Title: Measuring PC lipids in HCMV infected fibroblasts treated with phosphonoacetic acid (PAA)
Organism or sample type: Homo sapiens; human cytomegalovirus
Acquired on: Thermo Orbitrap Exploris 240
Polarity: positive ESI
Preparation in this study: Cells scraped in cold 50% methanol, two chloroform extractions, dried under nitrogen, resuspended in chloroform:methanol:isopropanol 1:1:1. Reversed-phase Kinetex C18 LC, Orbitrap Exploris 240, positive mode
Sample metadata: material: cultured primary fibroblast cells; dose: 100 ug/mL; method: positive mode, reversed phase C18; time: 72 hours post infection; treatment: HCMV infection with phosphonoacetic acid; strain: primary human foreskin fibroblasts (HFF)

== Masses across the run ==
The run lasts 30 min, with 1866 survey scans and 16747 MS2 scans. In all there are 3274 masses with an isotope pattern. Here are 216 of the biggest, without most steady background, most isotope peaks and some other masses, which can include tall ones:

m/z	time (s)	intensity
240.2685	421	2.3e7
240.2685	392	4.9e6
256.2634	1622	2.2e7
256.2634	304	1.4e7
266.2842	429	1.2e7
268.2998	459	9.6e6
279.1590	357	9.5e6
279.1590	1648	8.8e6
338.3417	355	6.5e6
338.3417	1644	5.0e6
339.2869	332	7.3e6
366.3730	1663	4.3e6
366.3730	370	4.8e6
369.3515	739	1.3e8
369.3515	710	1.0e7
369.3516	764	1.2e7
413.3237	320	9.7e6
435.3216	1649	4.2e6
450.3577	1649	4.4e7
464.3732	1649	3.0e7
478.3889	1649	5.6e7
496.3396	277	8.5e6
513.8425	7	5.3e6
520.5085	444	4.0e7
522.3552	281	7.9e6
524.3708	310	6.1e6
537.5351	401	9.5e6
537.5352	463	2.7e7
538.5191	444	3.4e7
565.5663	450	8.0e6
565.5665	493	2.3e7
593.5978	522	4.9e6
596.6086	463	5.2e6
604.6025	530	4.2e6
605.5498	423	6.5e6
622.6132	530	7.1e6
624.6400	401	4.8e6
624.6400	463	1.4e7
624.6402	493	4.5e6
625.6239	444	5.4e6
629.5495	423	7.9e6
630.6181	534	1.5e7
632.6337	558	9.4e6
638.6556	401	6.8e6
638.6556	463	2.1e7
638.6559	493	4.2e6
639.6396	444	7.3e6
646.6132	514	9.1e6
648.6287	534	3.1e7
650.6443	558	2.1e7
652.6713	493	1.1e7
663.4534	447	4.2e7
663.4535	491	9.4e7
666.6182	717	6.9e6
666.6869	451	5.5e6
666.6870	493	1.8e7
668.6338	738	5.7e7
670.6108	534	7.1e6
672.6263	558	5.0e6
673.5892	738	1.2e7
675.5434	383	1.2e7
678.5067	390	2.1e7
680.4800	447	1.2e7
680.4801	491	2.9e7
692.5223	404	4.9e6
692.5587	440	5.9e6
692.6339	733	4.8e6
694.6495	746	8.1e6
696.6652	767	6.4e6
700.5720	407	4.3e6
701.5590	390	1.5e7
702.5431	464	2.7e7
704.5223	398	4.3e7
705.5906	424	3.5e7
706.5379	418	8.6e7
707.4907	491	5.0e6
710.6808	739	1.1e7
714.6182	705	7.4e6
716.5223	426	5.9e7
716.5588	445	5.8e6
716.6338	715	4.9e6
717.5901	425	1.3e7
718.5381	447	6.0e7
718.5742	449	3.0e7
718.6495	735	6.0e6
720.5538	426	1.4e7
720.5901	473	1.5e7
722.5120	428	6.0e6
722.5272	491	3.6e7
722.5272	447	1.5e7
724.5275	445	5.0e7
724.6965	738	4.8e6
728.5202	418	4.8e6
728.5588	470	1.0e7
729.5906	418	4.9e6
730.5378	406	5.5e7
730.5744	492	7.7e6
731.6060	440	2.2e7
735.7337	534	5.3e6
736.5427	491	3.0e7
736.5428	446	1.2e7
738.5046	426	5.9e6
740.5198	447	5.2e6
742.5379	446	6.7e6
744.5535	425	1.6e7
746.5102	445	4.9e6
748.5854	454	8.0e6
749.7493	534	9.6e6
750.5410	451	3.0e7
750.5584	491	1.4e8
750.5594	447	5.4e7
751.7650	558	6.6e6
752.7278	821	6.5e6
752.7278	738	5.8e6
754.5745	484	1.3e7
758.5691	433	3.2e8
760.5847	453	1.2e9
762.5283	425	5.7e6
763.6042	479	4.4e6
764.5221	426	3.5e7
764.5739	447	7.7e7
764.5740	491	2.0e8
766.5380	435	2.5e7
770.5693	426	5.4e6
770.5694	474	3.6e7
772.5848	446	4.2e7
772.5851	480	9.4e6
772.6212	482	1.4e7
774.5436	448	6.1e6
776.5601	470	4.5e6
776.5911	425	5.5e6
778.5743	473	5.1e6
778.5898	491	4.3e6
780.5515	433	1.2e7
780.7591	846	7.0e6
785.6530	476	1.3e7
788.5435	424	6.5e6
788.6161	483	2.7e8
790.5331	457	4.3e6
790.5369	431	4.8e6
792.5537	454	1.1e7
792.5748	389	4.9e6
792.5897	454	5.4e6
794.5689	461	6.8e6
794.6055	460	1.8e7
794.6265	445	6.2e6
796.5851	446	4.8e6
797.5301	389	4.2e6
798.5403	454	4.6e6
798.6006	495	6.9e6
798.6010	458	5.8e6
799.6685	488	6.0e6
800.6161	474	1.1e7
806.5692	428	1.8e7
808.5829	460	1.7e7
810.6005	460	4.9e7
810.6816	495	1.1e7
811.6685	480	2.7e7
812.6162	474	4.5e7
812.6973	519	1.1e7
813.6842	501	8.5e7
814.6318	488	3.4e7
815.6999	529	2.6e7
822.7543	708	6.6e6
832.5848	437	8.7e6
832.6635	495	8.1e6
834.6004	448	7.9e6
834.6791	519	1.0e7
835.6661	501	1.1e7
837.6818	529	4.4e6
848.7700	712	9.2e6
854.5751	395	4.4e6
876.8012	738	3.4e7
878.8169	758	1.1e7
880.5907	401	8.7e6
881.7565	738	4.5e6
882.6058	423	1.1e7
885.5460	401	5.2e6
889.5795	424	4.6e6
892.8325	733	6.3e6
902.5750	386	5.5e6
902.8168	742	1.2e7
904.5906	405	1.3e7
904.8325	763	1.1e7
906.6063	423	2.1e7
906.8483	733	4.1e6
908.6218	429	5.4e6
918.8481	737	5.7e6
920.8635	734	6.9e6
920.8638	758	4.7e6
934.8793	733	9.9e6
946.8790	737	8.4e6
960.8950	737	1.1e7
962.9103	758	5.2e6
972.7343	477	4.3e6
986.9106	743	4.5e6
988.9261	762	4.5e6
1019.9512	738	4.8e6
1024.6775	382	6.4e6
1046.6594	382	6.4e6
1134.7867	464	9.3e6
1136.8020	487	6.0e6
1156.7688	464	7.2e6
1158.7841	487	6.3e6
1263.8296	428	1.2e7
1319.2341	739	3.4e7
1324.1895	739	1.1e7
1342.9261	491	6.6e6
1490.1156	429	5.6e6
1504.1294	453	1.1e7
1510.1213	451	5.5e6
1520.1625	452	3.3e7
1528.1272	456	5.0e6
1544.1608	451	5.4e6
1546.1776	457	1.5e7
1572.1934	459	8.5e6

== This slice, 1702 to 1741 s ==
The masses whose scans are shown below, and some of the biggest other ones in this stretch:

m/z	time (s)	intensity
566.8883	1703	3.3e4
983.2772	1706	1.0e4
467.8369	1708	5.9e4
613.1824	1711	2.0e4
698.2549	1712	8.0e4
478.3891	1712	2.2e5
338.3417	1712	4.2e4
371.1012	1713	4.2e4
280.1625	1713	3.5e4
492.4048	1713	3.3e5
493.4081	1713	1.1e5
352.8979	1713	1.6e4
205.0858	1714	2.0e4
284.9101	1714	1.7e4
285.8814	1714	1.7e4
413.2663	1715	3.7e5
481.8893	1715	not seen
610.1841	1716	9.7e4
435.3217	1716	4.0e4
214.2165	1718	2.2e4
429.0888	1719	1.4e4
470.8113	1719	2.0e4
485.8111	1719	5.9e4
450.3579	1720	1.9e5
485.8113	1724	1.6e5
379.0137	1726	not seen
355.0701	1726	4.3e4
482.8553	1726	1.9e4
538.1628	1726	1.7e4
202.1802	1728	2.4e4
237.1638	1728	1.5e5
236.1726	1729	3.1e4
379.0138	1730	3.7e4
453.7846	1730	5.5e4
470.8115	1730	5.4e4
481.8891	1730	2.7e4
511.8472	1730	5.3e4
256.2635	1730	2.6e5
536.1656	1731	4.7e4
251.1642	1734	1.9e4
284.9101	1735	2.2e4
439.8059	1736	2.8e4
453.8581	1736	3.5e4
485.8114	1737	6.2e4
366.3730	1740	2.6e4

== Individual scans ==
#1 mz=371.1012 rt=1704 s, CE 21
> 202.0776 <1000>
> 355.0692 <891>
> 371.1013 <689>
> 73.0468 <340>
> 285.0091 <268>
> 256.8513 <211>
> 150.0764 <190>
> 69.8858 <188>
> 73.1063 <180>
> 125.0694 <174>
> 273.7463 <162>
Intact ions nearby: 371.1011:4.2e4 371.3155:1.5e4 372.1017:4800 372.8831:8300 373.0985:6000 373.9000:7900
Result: Reads as siloxane background ion. A better scan would help confirm this.

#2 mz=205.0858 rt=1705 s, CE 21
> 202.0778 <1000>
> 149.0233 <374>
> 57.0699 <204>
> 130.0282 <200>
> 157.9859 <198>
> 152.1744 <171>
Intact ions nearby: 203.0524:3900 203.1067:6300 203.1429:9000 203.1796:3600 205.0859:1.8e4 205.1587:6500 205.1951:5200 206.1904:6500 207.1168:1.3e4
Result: Ion formula probably C12H13O3+.

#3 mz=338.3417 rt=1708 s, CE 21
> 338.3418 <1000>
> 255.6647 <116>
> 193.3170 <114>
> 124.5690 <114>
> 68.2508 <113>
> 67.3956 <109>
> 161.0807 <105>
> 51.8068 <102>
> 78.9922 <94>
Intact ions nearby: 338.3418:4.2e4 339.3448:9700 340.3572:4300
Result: Ion formula probably C22H44NO+. A better scan would help confirm this.

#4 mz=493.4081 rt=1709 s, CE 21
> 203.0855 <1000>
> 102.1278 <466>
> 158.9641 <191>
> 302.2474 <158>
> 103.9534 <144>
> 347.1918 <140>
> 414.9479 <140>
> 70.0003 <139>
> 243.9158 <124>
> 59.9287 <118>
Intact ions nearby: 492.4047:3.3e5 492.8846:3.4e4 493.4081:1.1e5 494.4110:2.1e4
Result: Ion formula probably C30H54NO4+. The selected precursor is its M+1 isotope peak.

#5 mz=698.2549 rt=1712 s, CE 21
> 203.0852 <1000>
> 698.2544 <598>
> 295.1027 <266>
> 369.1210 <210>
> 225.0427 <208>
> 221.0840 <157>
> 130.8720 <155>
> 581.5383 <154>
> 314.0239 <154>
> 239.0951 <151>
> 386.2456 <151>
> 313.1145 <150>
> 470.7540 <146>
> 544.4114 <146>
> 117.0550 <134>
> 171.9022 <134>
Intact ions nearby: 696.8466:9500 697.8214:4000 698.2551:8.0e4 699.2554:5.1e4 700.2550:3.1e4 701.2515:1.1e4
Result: Reads as siloxane background ion. A better scan would help confirm this.

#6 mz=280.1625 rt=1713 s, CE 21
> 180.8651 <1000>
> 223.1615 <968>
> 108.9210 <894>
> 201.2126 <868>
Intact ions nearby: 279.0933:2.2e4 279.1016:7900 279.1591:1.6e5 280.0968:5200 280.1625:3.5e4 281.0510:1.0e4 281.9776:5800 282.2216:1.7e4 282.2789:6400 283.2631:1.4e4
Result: Ion formula C16H23O4+; adduct and structure open. The selected precursor is its M+1 isotope peak.

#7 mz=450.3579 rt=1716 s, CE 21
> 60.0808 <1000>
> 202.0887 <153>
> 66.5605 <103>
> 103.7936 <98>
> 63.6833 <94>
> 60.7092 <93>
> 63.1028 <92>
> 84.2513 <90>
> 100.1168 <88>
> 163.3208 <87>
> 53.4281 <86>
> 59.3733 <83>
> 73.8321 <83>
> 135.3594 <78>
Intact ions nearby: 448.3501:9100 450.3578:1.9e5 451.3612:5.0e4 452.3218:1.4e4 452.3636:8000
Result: A weak lead: CAR 20:3, C27H48NO4, [M]+. A better scan would help confirm this.
Assigned peaks: 60.0808 C3H10N+

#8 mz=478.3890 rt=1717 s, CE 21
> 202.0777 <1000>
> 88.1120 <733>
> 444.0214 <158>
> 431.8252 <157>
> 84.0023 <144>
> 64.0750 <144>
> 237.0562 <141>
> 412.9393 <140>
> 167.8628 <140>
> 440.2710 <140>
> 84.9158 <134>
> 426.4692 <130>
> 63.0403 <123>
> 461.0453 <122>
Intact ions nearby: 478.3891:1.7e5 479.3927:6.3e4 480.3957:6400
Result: Ion formula probably C29H52NO4+.

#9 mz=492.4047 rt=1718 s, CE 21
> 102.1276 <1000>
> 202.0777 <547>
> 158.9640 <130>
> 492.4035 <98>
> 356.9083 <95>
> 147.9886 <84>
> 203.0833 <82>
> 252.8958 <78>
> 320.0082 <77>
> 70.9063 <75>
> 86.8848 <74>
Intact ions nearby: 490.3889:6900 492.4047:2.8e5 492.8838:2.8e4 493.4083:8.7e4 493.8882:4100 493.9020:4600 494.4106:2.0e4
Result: [M+H]+ of C30H53NO4; a weak lead is CCCCCCNC(=O)CCC(C)C1CCC2C3C(O)CC4CC(O)CCC4(C)C3CC(O)C12C or something close to it. A better scan would help confirm this.
Structure candidates for C30H53NO4 [M+H]+, most likely first: 36% CCCCCCNC(=O)CCC(C)C1CCC2C3C(O)CC4CC(O)CCC4(C)C3CC(O)C12C; 5% CCCCCCNC(=O)CCC(C)C1CCC2C3C(O)C(O)C4CC(O)CCC4(C)C3CCC12C (in silico); 59% something else
Assigned peaks: 492.4035 C30H54NO4+ precursor; 102.1276 C6H16N+

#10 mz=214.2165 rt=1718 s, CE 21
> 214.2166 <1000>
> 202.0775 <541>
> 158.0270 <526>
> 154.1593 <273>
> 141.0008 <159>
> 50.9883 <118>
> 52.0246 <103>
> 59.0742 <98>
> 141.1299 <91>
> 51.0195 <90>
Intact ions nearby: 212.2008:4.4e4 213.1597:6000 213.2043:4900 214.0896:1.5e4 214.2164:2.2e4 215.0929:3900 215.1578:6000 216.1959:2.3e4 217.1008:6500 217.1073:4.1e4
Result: Ion formula probably C13H28NO+.

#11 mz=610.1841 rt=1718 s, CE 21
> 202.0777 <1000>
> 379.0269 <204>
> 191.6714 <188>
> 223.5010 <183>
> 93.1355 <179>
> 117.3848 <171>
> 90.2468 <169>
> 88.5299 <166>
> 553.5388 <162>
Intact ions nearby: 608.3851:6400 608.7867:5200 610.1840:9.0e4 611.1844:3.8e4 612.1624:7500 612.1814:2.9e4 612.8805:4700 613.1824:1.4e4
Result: Reads as siloxane background ion. A better scan would help confirm this.

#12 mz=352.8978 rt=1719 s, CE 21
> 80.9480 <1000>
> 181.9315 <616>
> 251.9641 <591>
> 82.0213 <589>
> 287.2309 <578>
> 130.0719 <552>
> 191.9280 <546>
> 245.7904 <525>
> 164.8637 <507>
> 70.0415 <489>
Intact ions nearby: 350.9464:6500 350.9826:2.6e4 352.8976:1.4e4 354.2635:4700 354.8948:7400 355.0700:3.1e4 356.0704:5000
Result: Reads as inorganic or metal-containing ion.

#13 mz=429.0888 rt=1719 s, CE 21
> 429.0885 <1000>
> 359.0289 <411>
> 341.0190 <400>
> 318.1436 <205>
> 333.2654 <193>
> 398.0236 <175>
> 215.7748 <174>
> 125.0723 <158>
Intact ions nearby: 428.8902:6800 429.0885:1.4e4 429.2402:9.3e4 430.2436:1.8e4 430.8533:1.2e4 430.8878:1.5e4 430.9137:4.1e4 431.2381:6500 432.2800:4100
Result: Reads as siloxane background ion. A better scan would help confirm this. The spectrum may be mixed.

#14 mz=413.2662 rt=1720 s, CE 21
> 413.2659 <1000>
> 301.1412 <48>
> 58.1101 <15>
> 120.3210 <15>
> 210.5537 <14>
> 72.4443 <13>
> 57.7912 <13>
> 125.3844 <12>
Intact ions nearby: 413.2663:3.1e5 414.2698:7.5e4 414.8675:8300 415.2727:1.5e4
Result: Ion formula C24H38NaO4+; adduct and structure open. A better scan would help confirm this.

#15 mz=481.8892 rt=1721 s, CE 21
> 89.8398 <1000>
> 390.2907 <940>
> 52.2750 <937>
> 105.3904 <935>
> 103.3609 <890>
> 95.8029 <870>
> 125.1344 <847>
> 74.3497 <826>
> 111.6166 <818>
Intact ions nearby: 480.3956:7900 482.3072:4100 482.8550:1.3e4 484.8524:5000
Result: Reads as inorganic or metal-containing ion. A better scan would help confirm this.

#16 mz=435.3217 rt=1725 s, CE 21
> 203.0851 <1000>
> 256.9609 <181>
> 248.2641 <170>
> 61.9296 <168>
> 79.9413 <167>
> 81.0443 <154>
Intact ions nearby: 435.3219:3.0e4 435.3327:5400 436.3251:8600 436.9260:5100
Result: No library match. Formula candidates: C25H43N2O4+ 0.56. The first would be C25H42N2O4 as [M+H]+. Under C25H43N2O4+: peaks explained: 203.0851 C16H11+, 81.0443 C4H5N2+.

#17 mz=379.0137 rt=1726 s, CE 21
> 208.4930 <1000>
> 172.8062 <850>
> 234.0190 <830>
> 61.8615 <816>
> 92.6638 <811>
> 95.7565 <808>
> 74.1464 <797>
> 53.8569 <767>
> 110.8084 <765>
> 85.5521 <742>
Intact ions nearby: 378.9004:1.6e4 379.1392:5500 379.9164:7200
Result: Reads as inorganic or metal-containing ion. A better scan would help confirm this.

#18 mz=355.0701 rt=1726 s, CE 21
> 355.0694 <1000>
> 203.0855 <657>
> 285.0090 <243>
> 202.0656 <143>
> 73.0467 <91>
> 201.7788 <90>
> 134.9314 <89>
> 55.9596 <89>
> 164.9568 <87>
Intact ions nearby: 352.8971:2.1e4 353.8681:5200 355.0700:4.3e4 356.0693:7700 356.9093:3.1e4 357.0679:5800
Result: Reads as siloxane background ion.

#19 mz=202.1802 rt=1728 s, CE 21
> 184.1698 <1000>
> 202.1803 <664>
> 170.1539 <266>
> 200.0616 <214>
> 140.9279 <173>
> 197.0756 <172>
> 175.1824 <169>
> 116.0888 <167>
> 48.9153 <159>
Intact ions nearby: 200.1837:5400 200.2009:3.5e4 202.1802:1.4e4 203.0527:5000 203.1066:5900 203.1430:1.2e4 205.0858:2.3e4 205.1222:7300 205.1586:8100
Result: Ion formula C11H24NO2+; adduct and structure open. A better scan would help confirm this.
Assigned peaks: 202.1803 C11H24NO2+ precursor; 184.1698 C11H22NO+ loss of H2O; 170.1539 C10H20NO+ loss of CH4O

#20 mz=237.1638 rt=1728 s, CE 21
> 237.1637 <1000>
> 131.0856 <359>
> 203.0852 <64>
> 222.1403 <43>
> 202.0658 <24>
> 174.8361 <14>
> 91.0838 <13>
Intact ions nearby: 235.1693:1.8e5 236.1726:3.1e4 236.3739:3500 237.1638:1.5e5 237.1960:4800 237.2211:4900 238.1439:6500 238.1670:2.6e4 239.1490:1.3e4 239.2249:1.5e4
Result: Ion formula probably C18H21+.
Assigned peaks: 237.1637 C18H21+ precursor; 222.1403 C17H18+•; 131.0856 C10H11+

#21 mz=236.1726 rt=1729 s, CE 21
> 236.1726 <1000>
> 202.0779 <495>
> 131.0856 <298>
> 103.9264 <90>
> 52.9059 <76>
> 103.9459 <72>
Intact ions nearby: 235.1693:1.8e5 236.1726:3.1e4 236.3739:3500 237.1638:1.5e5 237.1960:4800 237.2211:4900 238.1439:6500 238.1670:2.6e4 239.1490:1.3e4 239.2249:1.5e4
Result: Ion formula probably C15H23O2+. The selected precursor is its M+1 isotope peak.

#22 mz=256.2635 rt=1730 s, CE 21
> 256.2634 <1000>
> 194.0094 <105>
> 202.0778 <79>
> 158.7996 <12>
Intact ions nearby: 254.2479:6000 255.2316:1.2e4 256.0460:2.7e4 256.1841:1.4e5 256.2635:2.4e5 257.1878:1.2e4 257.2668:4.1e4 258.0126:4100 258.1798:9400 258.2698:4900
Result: Ion formula probably C16H34NO+.

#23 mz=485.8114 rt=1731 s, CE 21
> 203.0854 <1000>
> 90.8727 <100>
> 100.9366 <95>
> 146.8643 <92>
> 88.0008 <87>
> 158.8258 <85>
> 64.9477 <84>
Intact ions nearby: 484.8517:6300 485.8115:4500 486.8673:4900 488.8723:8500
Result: Reads as inorganic or metal-containing ion. A better scan would help confirm this.

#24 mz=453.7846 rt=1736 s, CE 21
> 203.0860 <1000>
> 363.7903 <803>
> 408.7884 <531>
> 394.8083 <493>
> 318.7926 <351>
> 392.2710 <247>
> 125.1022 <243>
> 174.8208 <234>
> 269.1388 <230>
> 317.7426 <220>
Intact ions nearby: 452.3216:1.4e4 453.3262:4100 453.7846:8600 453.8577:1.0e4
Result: Reads as inorganic or metal-containing ion. The spectrum may be mixed.

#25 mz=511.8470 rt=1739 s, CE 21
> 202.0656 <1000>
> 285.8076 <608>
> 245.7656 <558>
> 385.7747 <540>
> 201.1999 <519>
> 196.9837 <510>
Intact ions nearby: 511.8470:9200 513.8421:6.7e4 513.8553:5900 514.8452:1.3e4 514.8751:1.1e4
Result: Reads as inorganic or metal-containing ion.

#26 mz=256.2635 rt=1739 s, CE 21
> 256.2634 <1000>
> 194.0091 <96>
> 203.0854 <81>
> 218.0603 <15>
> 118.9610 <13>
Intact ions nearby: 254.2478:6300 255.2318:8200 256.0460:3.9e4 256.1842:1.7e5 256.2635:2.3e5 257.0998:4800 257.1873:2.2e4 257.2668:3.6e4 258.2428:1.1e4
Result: Ion formula probably C16H34NO+.

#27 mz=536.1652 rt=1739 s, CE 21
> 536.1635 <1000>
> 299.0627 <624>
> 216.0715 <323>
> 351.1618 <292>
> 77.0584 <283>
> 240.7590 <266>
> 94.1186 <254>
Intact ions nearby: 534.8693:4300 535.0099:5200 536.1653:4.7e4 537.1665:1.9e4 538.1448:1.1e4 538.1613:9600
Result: Reads as siloxane background ion. A better scan would help confirm this.

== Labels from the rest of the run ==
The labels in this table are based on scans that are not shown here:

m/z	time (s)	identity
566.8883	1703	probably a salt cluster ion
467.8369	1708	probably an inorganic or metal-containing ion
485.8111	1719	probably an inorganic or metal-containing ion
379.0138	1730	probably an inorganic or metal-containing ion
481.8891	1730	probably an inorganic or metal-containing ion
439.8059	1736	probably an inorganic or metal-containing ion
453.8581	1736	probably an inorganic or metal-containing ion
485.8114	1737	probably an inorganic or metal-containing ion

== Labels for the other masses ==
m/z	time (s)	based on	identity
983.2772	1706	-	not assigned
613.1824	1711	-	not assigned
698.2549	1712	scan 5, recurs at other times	probably a siloxane background ion (perhaps background, or a peak's tail)
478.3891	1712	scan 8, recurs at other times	tentatively C29H52NO4+ (perhaps background, or a peak's tail)
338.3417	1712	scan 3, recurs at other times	tentatively C22H44NO+ (perhaps background, or a peak's tail)
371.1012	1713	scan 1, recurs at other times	probably a siloxane background ion (perhaps background, or a peak's tail)
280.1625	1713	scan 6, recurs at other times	perhaps an isotope peak of C16H23O4+ (perhaps background, or a peak's tail)
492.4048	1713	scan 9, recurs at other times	tentatively CCCCCCNC(=O)CCC(C)C1CCC2C3C(O)CC4CC(O)CCC4(C)C3CC(O)C12C or an isomer, C30H53NO4 [M+H]+ (perhaps background, or a peak's tail)
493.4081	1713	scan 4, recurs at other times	perhaps an isotope peak of C30H54NO4+ (perhaps background, or a peak's tail)
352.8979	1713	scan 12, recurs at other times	probably an inorganic or metal-containing ion (perhaps background, or a peak's tail)
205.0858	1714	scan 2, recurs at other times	tentatively C12H13O3+ (perhaps background, or a peak's tail)
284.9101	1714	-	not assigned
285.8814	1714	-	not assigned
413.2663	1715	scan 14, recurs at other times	probably C24H38NaO4+ (perhaps background, or a peak's tail)
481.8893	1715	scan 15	probably an inorganic or metal-containing ion (not in the survey scan, so doubtful)
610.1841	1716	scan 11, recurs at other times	probably a siloxane background ion (perhaps background, or a peak's tail)
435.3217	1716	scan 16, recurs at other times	not assigned (perhaps background, or a peak's tail)
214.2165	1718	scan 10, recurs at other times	tentatively C13H28NO+ (perhaps background, or a peak's tail)
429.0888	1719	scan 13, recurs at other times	probably a siloxane background ion (perhaps background, or a peak's tail)
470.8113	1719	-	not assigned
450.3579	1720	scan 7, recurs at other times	tentatively CAR 20:3, C27H48NO4 [M]+ (perhaps background, or a peak's tail)
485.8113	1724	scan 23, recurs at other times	probably an inorganic or metal-containing ion (perhaps background, or a peak's tail)
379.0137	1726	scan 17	probably an inorganic or metal-containing ion (not in the survey scan, so doubtful)
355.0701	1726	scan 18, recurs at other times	probably a siloxane background ion (perhaps background, or a peak's tail)
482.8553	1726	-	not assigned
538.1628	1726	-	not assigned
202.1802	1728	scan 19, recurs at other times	probably C11H24NO2+ (perhaps background, or a peak's tail)
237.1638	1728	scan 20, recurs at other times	tentatively C18H21+ (perhaps background, or a peak's tail)
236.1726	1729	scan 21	perhaps an isotope peak of C15H23O2+
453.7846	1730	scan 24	probably an inorganic or metal-containing ion
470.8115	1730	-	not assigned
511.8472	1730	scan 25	probably an inorganic or metal-containing ion
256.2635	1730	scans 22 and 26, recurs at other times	tentatively C16H34NO+ (perhaps background, or a peak's tail)
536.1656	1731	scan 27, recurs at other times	probably a siloxane background ion (perhaps background, or a peak's tail)
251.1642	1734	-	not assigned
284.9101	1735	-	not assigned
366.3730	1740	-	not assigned